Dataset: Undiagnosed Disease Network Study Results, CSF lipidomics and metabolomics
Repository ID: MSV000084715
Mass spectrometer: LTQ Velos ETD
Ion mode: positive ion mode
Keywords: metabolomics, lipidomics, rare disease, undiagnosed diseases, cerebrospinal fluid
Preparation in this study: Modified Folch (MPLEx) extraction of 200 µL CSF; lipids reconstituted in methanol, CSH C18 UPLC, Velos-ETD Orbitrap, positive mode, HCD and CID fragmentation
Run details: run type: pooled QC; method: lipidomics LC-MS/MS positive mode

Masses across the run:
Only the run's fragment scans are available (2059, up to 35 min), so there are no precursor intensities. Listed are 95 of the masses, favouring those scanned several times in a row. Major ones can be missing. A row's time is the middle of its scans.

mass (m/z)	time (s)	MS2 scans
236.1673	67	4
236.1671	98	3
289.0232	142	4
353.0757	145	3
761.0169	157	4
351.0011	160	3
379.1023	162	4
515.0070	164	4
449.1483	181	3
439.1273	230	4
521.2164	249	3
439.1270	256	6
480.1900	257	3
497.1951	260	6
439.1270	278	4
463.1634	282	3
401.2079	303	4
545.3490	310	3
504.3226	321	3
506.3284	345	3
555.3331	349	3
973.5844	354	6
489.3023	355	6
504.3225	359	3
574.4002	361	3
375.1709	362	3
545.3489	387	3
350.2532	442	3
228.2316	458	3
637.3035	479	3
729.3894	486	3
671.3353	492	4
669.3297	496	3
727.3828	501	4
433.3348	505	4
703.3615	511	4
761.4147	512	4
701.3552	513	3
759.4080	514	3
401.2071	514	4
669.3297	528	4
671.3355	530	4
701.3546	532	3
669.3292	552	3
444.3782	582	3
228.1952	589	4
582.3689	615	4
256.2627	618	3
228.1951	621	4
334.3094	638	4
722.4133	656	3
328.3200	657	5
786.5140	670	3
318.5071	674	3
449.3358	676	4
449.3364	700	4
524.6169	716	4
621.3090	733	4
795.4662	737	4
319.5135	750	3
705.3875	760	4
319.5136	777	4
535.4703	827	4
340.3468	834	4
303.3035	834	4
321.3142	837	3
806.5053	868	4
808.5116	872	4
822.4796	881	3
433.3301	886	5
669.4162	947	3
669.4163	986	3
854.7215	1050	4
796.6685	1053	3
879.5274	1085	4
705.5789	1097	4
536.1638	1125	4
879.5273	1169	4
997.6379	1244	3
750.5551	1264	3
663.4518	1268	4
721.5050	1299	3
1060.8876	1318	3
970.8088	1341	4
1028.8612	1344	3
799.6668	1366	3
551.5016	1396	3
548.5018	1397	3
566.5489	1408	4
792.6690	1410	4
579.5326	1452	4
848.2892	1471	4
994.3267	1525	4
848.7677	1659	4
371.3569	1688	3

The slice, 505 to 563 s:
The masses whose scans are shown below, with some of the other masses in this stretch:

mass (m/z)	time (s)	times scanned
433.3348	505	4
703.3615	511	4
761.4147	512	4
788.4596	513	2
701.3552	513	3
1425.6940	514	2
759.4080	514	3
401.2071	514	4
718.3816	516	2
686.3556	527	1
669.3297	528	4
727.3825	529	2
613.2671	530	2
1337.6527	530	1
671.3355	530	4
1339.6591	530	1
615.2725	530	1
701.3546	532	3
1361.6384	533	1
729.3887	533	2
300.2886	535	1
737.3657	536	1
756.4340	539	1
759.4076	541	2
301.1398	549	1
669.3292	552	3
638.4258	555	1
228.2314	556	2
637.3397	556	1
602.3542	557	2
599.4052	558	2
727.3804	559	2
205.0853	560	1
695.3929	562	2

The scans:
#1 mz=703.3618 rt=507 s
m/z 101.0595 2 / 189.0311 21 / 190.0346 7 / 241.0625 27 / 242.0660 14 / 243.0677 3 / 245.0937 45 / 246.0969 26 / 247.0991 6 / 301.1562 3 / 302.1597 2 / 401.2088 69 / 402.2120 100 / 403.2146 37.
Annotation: Best ion formula, uncertain: C35H59O10P2+. The selected precursor is its M+2 isotope peak.

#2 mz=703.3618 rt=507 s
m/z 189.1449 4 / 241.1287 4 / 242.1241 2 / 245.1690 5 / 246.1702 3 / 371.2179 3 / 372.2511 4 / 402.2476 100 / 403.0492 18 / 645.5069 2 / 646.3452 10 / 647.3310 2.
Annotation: Best ion formula, uncertain: C35H59O10P2+. The selected precursor is its M+2 isotope peak.

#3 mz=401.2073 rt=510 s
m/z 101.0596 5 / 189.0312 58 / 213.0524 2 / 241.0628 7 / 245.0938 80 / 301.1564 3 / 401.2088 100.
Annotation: Candidate ion formulas, none certain: C20H34O6P+, score 0.56; C25H30NaO3+, score 0.09. Top candidate: [M+H]+ of C20H33O6P. Under C20H34O6P+: assigned ions: 245.0938 C11H18O4P+, 241.0628 C11H14O4P+, 189.0312 C7H10O4P+, 101.0596 C5H9O2+.

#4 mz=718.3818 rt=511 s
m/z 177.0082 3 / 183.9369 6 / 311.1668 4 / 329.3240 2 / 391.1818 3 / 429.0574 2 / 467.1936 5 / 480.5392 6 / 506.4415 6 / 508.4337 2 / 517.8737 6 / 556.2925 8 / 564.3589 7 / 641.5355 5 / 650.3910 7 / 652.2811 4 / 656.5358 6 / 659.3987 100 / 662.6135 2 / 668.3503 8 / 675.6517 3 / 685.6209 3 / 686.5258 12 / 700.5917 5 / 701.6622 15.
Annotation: Best ion formula, uncertain: C35H62NO10P2+. This ion alone may not settle the call. Much of the strong signal is not assigned to this ion.

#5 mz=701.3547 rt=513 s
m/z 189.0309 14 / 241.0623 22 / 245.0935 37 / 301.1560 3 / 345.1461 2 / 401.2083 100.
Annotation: Best ion formula, uncertain: C35H59O10P2+.
Fragment ions:
- 189.0309 C7H10O4P+
- 241.0623 C11H14O4P+
- 245.0935 C11H18O4P+
- 401.2083 C20H34O6P+

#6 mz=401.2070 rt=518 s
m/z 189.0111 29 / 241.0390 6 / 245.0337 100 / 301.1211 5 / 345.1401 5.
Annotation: Not annotated.

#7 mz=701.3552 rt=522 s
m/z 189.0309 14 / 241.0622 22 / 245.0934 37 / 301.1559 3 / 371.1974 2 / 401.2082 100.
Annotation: Best ion formula, uncertain: C35H59O10P2+.
Fragment ions:
- 189.0309 C7H10O4P+
- 241.0622 C11H14O4P+
- 245.0934 C11H18O4P+
- 401.2082 C20H34O6P+

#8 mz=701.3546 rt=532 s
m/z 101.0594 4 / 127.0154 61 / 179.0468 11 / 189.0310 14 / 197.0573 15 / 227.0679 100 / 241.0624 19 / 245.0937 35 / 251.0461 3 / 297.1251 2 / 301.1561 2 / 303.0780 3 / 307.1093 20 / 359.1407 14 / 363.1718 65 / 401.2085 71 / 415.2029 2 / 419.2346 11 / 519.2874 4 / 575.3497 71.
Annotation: Best ion formula, uncertain: C35H59O10P2+.
Fragment ions:
- 127.0154 C2H8O4P+
- 179.0468 C6H12O4P+
- 189.0310 C7H10O4P+
- 197.0573 C6H14O5P+
- 227.0679 C7H16O6P+
- 241.0624 C11H14O4P+
- 245.0937 C11H18O4P+
- 307.1093 C16H20O4P+
- 359.1407 C20H24O4P+
- 363.1718 C20H28O4P+
- 401.2085 C20H34O6P+
- 419.2346 C24H36O4P+
- 519.2874 C29H44O6P+
- 575.3497 C33H52O6P+

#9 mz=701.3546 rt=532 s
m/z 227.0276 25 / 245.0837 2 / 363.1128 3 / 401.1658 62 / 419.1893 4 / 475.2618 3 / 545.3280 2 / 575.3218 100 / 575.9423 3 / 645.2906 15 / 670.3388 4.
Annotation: Best ion formula, uncertain: C35H59O10P2+. A better scan would help confirm this.

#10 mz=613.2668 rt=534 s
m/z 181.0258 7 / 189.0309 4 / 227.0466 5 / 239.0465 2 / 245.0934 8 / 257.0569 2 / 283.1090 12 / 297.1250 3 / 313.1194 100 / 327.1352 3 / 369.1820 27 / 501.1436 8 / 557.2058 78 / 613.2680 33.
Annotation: Candidate ion formulas, none certain: C30H47O9P2+, score 0.39; C35H43NaO6P+, score 0.08. Precursor loses C4H8 to 557.2058.

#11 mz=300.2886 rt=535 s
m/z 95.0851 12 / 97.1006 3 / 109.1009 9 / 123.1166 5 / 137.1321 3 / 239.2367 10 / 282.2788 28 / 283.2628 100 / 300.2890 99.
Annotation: [M+H]+ of C18H37NO2; probably Palmitoylethanolamide, CCCCCCCCCCCCCCCC(=O)NCCO or a near isomer. Likely class: Organonitrogen compounds.
Fragment ions:
- 95.0851 C7H11+
- 109.1009 C8H13+
- 123.1166 C9H15+
- 239.2367 C16H31O+
- 282.2788 C18H36NO+
- 283.2628 C18H35O2+
- 300.2890 precursor

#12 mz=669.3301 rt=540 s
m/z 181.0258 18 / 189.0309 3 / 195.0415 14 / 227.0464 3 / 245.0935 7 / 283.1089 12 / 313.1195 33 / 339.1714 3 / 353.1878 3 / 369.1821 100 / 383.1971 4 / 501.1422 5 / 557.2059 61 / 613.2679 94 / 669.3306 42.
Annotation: Candidate ion formulas, none certain: C34H55O9P2+, score 0.12. Precursor loses C4H8 to 613.2679.

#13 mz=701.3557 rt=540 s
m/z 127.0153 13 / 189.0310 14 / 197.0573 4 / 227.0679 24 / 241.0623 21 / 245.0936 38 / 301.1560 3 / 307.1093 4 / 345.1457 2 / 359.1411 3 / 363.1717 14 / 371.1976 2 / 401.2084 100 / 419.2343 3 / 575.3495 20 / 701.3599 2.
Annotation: Best ion formula, uncertain: C35H59O10P2+.
Fragment ions:
- 127.0153 C2H8O4P+
- 189.0310 C7H10O4P+
- 197.0573 C6H14O5P+
- 227.0679 C7H16O6P+
- 241.0623 C11H14O4P+
- 245.0936 C11H18O4P+
- 363.1717 C20H28O4P+
- 401.2084 C20H34O6P+
- 575.3495 C33H52O6P+
- 701.3599 precursor

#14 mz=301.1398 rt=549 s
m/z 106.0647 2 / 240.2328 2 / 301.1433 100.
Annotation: Ion formula C16H22NaO4+; adduct and structure open. This ion alone may not settle the call.

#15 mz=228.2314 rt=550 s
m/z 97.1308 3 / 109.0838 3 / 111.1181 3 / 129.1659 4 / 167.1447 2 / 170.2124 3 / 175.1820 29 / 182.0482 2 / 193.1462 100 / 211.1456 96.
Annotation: Ion formula C14H30NO+; adduct and structure open. A better scan would help confirm this. Much of the strong signal is not assigned to this ion.

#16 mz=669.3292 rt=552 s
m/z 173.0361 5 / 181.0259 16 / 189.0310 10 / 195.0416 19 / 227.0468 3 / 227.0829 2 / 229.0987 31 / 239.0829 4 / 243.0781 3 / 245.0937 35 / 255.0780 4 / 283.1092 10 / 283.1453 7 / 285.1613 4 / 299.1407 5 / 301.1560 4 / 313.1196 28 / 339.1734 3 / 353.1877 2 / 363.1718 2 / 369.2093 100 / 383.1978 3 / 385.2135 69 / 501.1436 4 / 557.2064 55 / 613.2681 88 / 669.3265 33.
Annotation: Candidate ion formulas, none certain: C34H55O9P2+, score 0.25. Precursor loses C4H8 to 613.2681.

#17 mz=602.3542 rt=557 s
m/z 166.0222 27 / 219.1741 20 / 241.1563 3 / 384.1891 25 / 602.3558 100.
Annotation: [M+Na]+ of C34H49N3O5, probably Cn1c(=O)n(Cc2cc(C(C)(C)C)c(O)c(C(C)(C)C)c2)c(=O)n(Cc2cc(C(C)(C)C)c(O)c(C(C)(C)C)c2)c1=O. Likely class: Benzene and substituted derivatives.
Fragment ions:
- 166.0222 C4H5N3NaO3+
- 219.1741 C15H23O+ (piece *Cc1cc(C(C)(C)C)c(O)c(C(C)(C)C)c1)
- 241.1563 C15H22NaO+
- 384.1891 C19H27N3NaO4+
- 602.3558 precursor
Structure candidates for C34H49N3O5 [M+Na]+, most likely first:
- Cn1c(=O)n(Cc2cc(C(C)(C)C)c(O)c(C(C)(C)C)c2)c(=O)n(Cc2cc(C(C)(C)C)c(O)c(C(C)(C)C)c2)c1=O, p=77%
- other, p=23%

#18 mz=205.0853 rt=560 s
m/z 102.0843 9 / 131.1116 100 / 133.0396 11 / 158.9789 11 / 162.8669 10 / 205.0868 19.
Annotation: Best ion formula, uncertain: C12H13O3+.

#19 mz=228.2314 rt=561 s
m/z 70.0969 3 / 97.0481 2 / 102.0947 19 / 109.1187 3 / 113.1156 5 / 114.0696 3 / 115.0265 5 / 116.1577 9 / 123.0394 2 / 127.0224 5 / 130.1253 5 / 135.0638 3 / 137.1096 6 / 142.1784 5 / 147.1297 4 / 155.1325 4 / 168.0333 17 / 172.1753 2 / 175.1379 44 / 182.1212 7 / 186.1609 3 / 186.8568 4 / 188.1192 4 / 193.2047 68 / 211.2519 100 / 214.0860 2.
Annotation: Best ion formula, uncertain: C14H30NO+. A better scan would help confirm this. Much of the strong signal is not assigned to this ion.

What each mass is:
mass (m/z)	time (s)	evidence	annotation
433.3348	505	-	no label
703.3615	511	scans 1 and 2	perhaps an isotope peak of C35H59O10P2+
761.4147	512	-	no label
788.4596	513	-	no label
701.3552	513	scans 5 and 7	tentatively C35H59O10P2+
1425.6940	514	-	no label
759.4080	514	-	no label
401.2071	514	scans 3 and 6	no label
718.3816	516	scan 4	tentatively C35H62NO10P2+ (the spectrum may be mixed)
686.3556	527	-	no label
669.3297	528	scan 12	no label
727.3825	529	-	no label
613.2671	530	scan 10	no label
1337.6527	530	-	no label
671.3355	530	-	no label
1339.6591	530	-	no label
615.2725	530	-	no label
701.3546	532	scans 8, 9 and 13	tentatively C35H59O10P2+
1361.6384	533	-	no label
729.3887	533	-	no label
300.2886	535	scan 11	likely Palmitoylethanolamide or an isomer, C18H37NO2 [M+H]+
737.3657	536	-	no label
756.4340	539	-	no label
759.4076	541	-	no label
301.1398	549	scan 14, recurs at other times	probably C16H22NaO4+ (perhaps background, or a peak's tail)
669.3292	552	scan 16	no label
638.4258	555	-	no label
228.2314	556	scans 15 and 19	probably C14H30NO+ (the spectrum may be mixed)
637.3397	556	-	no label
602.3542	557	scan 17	likely Cn1c(=O)n(Cc2cc(C(C)(C)C)c(O)c(C(C)(C)C)c2)c(=O)n(Cc2cc(C(C)(C)C)c(O)c(C(C)(C)C)c2)c1=O, C34H49N3O5 [M+Na]+, usually a lab contaminant
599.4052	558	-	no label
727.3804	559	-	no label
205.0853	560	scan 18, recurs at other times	tentatively C12H13O3+ (perhaps background, or a peak's tail)
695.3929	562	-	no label